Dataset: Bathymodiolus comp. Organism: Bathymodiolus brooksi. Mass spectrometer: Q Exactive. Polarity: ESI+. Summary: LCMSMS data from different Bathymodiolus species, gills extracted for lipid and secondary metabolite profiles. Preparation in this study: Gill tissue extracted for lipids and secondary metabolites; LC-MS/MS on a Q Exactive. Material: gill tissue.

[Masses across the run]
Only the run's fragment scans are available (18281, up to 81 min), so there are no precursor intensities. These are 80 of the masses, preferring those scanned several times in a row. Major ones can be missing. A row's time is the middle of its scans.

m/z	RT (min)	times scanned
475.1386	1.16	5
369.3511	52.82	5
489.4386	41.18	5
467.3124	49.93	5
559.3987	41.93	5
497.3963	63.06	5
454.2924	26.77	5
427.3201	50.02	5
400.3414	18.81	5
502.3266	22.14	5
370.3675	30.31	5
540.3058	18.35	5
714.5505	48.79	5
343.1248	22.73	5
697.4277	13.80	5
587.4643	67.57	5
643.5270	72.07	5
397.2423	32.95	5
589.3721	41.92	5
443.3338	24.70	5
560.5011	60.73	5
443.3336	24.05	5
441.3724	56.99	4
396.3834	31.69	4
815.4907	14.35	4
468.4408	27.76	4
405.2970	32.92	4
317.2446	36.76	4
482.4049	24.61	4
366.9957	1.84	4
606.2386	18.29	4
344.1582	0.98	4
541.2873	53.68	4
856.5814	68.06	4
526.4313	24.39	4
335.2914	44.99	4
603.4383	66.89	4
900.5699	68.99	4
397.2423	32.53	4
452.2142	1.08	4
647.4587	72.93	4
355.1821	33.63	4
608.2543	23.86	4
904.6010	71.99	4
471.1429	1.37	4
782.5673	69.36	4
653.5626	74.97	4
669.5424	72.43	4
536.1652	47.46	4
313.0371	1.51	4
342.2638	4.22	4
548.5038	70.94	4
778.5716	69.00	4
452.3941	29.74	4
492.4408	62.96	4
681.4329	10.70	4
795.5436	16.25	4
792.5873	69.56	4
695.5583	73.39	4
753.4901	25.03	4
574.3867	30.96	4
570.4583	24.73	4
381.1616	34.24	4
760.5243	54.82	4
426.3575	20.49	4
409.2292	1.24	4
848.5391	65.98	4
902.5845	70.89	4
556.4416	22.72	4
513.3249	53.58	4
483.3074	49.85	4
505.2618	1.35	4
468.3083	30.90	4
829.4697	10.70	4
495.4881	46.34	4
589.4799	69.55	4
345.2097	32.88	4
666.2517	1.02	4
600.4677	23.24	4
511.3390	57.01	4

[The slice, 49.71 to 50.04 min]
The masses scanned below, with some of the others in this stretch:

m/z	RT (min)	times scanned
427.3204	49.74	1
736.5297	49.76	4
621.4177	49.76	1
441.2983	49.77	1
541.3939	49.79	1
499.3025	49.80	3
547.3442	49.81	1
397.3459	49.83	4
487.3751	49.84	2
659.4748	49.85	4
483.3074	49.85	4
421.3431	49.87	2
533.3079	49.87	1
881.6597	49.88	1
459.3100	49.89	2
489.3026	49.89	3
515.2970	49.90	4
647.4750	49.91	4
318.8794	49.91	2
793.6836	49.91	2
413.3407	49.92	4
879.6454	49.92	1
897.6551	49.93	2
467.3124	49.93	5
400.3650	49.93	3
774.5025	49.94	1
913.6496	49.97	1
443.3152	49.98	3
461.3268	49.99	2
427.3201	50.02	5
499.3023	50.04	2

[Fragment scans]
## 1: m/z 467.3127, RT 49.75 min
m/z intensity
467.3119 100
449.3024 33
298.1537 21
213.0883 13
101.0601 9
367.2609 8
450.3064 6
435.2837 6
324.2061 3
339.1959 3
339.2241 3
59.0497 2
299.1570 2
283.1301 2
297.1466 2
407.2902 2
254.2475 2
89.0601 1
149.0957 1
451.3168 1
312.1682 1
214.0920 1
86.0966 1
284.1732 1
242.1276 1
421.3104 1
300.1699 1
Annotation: Ion formula probably C28H44NaO4+.

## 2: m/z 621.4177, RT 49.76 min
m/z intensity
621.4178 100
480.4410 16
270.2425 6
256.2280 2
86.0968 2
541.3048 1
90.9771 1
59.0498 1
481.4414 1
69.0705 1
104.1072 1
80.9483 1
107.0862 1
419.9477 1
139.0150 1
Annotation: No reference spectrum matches. Formula: undetermined. By mass alone: 86.0968 C5H12N+, 59.0498 C3H7O+.

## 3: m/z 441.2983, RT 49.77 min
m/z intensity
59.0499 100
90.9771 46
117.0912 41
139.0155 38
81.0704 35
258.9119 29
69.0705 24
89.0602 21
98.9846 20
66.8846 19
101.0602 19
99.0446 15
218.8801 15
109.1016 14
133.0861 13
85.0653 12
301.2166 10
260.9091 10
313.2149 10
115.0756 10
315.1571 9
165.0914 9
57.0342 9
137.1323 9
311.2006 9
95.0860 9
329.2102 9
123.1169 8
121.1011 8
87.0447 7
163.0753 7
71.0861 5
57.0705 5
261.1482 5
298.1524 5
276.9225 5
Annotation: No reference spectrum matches. Formula: undetermined. By mass alone: 137.1323 C10H17+, 133.0861 C6H13O3+, 123.1169 C9H15+, 121.1011 C9H13+, 117.0912 C6H13O2+, 115.0756 C6H11O2+, 109.1016 C8H13+, 101.0602 C5H9O2+, 99.0446 C5H7O2+, 95.0860 C7H11+, 89.0602 C4H9O2+, 87.0447 C4H7O2+, 85.0653 C5H9O+, 81.0704 C6H9+, 69.0705 C5H9+.

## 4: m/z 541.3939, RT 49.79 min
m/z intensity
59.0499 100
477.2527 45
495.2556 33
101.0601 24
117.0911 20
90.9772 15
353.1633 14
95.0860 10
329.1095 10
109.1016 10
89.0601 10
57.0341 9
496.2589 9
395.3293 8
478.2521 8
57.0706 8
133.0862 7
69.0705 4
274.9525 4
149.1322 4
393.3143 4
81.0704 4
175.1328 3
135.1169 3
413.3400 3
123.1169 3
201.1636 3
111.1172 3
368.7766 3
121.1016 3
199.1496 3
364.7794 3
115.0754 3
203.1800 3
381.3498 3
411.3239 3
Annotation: [M+H]+ of C27H56O10; probably PPG (9), CC(O)COC(C)COC(C)COC(C)COC(C)COC(C)COC(C)COC(C)COC(C)CO or a near isomer. (p = 0.77).
Candidates for C27H56O10 [M+H]+, with the chance of each: PPG (9), CC(O)COC(C)COC(C)COC(C)COC(C)COC(C)COC(C)COC(C)COC(C)CO (26%); not listed (74%)
Annotated peaks: m/z 57.0341 C3H5O+; m/z 57.0706 C4H9+; m/z 59.0499 C3H7O+; m/z 69.0705 C5H9+; m/z 89.0601 C4H9O2+; m/z 95.0860 C7H11+; m/z 101.0601 C5H9O2+; m/z 109.1016 C8H13+; m/z 117.0911 C6H13O2+; m/z 133.0862 C6H13O3+

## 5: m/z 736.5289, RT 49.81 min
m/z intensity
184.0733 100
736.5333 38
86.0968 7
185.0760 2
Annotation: Lipid: PC O-34:6 (C42H74NO7P, [M+H]+).
Annotated peaks: m/z 86.0968 C5H12N+; m/z 184.0733 C5H15NO4P+; m/z 736.5333 C42H75NO7P+ precursor

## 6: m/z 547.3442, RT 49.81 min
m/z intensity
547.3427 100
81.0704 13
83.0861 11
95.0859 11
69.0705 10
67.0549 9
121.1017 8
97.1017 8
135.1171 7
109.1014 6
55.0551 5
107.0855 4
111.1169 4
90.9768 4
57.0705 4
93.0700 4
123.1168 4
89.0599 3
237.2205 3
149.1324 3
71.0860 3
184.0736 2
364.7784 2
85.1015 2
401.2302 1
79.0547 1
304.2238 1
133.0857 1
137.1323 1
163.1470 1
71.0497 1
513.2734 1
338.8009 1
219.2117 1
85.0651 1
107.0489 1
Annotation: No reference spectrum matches. Formula: undetermined. By mass alone: 149.1324 C11H17+, 135.1171 C10H15+, 123.1168 C9H15+, 121.1017 C9H13+, 111.1169 C8H15+, 109.1014 C8H13+, 107.0855 C8H11+, 97.1017 C7H13+, 95.0859 C7H11+, 93.0700 C7H9+, 89.0599 C4H9O2+, 85.1015 C6H13+, 85.0651 C5H9O+, 83.0861 C6H11+, 81.0704 C6H9+, 79.0547 C6H7+, 71.0860 C5H11+, 71.0497 C4H7O+, 69.0705 C5H9+, 67.0549 C5H7+, 57.0705 C4H9+.

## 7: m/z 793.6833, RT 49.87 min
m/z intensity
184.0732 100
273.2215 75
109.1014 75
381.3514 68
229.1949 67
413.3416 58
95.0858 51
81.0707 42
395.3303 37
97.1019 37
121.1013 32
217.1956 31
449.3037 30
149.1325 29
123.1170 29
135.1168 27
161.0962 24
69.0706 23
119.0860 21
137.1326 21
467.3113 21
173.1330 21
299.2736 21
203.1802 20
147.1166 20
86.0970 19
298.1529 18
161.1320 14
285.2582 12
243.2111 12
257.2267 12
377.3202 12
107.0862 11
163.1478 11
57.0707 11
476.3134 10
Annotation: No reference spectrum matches. Formula: undetermined. By mass alone: 173.1330 C13H17+, 161.0962 C11H13O+, 149.1325 C11H17+, 137.1326 C10H17+, 135.1168 C10H15+, 123.1170 C9H15+, 121.1013 C9H13+, 119.0860 C9H11+, 109.1014 C8H13+, 107.0862 C8H11+, 97.1019 C7H13+, 95.0858 C7H11+, 86.0970 C5H12N+.

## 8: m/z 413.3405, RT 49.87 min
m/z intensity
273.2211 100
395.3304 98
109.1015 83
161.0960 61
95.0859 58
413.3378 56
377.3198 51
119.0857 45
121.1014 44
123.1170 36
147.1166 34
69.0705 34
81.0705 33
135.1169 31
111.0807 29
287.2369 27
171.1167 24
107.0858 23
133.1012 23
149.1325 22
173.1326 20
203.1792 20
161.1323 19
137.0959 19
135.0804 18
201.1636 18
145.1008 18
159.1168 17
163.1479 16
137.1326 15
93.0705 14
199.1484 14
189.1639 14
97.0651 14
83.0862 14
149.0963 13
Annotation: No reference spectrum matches. Formula: undetermined. Losses from the precursor: H2O to 395.3304, 2 H2O to 377.3198. By mass alone: 173.1326 C13H17+, 161.0960 C11H13O+, 159.1168 C12H15+, 149.1325 C11H17+, 149.0963 C10H13O+, 137.1326 C10H17+, 135.1169 C10H15+, 135.0804 C9H11O+, 133.1012 C10H13+, 123.1170 C9H15+, 121.1014 C9H13+, 119.0857 C9H11+, 111.0807 C7H11O+, 109.1015 C8H13+, 107.0858 C8H11+, 97.0651 C6H9O+, 95.0859 C7H11+, 93.0705 C7H9+, 83.0862 C6H11+, 81.0705 C6H9+, 69.0705 C5H9+.

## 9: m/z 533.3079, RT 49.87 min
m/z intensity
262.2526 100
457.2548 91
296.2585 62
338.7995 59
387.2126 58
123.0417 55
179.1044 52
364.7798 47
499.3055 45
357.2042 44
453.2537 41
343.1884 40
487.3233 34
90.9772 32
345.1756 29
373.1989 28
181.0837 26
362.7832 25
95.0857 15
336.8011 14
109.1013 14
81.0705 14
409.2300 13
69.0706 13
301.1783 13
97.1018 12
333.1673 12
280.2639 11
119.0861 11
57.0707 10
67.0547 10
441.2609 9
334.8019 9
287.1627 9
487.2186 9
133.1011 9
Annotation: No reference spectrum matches. Formula: undetermined. By mass alone: 133.1011 C10H13+, 119.0861 C9H11+, 109.1013 C8H13+, 97.1018 C7H13+, 95.0857 C7H11+, 81.0705 C6H9+, 69.0706 C5H9+, 67.0547 C5H7+.

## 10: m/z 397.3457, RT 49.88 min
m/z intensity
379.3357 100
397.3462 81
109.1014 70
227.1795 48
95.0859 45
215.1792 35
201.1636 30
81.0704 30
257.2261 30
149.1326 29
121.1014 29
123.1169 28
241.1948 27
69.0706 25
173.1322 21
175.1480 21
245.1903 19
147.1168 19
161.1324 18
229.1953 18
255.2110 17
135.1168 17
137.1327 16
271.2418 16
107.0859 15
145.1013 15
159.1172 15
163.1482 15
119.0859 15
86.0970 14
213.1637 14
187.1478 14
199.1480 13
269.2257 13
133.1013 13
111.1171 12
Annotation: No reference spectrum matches. Formula: undetermined. Losses from the precursor: H2O to 379.3357. By mass alone: 163.1482 C12H19+, 159.1172 C12H15+, 149.1326 C11H17+, 147.1168 C11H15+, 145.1013 C11H13+, 137.1327 C10H17+, 135.1168 C10H15+, 133.1013 C10H13+, 123.1169 C9H15+, 121.1014 C9H13+, 119.0859 C9H11+, 111.1171 C8H15+, 109.1014 C8H13+, 107.0859 C8H11+, 95.0859 C7H11+, 86.0970 C5H12N+, 81.0704 C6H9+, 69.0706 C5H9+.

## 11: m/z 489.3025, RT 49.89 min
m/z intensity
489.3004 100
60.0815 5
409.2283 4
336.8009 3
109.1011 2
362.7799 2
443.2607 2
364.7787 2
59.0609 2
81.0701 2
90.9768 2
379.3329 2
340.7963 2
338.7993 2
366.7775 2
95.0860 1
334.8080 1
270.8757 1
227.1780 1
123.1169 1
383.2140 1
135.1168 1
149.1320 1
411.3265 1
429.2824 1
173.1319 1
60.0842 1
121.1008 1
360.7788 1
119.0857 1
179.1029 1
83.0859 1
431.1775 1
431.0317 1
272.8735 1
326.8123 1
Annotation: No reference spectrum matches. Formula: undetermined. Losses from the precursor: C2H4O2 to 429.2824. By mass alone: 135.1168 C10H15+, 123.1169 C9H15+, 119.0857 C9H11+, 109.1011 C8H13+, 95.0860 C7H11+, 83.0859 C6H11+, 81.0701 C6H9+, 59.0609 C2H7N2+.

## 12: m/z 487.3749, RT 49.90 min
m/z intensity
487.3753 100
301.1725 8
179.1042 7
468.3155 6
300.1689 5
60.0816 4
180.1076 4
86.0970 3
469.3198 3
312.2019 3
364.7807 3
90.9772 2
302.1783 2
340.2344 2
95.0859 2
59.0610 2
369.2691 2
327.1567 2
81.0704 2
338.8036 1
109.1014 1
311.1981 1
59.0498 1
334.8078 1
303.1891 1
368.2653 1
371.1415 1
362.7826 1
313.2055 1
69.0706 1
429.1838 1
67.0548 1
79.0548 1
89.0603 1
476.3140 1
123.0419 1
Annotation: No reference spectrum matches. Formula: undetermined. By mass alone: 109.1014 C8H13+, 95.0859 C7H11+, 89.0603 C4H9O2+, 86.0970 C5H12N+, 81.0704 C6H9+, 79.0548 C6H7+, 69.0706 C5H9+, 67.0548 C5H7+, 59.0610 C2H7N2+, 59.0498 C3H7O+.

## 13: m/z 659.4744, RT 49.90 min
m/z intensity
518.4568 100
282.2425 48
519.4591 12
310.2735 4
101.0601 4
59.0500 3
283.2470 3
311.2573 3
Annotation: Probably PE-Cer 33:3;O3, C35H67N2O7P, as [M+H]+. (p = 0.74).
Annotated peaks: m/z 518.4568 C33H60NO3+ loss of C2H8NO4P

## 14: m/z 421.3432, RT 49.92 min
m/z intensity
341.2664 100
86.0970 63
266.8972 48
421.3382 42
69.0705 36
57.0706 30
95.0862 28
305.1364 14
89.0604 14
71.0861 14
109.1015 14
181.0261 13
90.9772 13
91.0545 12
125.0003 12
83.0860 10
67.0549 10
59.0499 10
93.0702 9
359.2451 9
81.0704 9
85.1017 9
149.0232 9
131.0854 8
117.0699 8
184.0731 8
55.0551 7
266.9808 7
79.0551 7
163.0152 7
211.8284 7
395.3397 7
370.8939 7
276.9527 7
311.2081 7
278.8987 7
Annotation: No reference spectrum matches. Formula: undetermined. By mass alone: 131.0854 C10H11+, 117.0699 C9H9+, 109.1015 C8H13+, 95.0862 C7H11+, 93.0702 C7H9+, 91.0545 C7H7+, 89.0604 C4H9O2+, 86.0970 C5H12N+, 85.1017 C6H13+, 83.0860 C6H11+, 81.0704 C6H9+, 71.0861 C5H11+, 69.0705 C5H9+, 67.0549 C5H7+.

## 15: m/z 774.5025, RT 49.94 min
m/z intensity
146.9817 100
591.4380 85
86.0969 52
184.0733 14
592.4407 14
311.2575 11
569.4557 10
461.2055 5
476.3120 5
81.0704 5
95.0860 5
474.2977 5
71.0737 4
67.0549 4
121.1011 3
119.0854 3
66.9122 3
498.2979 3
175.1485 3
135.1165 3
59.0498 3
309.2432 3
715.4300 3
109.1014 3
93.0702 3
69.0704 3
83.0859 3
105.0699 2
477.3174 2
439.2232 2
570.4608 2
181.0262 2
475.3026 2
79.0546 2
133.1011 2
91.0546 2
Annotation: Likely formula C42H74NO8P ([M+Na]+, ion C42H74NNaO8P+). (p = 0.94).
Annotated peaks: m/z 81.0704 C6H9+; m/z 86.0969 C5H12N+; m/z 95.0860 C7H11+; m/z 146.9817 C2H5NaO4P+; m/z 311.2575 C17H36NaO3+; m/z 476.3120 C22H48NNaO6P+; m/z 591.4380 C30H65NaO7P+ loss of C12H9NO

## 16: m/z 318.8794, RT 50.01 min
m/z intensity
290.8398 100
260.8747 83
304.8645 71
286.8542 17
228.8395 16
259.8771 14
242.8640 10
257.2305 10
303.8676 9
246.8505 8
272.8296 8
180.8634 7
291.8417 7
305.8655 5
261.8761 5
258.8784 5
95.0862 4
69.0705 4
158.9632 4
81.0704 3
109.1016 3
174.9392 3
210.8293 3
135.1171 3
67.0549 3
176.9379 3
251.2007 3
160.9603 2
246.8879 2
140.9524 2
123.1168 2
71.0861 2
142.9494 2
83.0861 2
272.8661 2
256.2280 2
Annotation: Likely inorganic or metal-containing ion. (p = 0.80)

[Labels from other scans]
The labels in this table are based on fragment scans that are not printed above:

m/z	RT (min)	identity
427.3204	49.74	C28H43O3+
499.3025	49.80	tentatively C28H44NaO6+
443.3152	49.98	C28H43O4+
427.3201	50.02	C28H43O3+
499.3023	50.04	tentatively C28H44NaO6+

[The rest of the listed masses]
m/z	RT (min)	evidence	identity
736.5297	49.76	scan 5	PC O-34:6, C42H74NO7P [M+H]+
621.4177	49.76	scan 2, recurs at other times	no label (perhaps background, or a peak's tail)
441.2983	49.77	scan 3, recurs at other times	no label (perhaps background, or a peak's tail)
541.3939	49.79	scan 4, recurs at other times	likely PPG (9) or an isomer, C27H56O10 [M+H]+, usually a lab contaminant (perhaps background, or a peak's tail)
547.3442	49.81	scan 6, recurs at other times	no label (perhaps background, or a peak's tail)
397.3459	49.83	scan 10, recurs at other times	no label (perhaps background, or a peak's tail)
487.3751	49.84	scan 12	no label
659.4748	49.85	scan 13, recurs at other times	likely PE-Cer 33:3;O3, C35H67N2O7P [M+H]+ (perhaps background, or a peak's tail)
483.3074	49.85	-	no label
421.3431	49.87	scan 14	no label
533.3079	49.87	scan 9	no label
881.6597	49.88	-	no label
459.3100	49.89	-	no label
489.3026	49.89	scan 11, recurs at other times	no label (perhaps background, or a peak's tail)
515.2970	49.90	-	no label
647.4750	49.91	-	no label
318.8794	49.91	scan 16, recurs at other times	probably an inorganic or metal-containing ion (perhaps background, or a peak's tail)
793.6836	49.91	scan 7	no label
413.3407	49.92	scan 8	no label
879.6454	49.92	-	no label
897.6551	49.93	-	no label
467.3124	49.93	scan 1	tentatively C28H44NaO4+
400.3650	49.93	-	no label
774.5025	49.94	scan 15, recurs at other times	probably C42H74NO8P [M+Na]+ (perhaps background, or a peak's tail)
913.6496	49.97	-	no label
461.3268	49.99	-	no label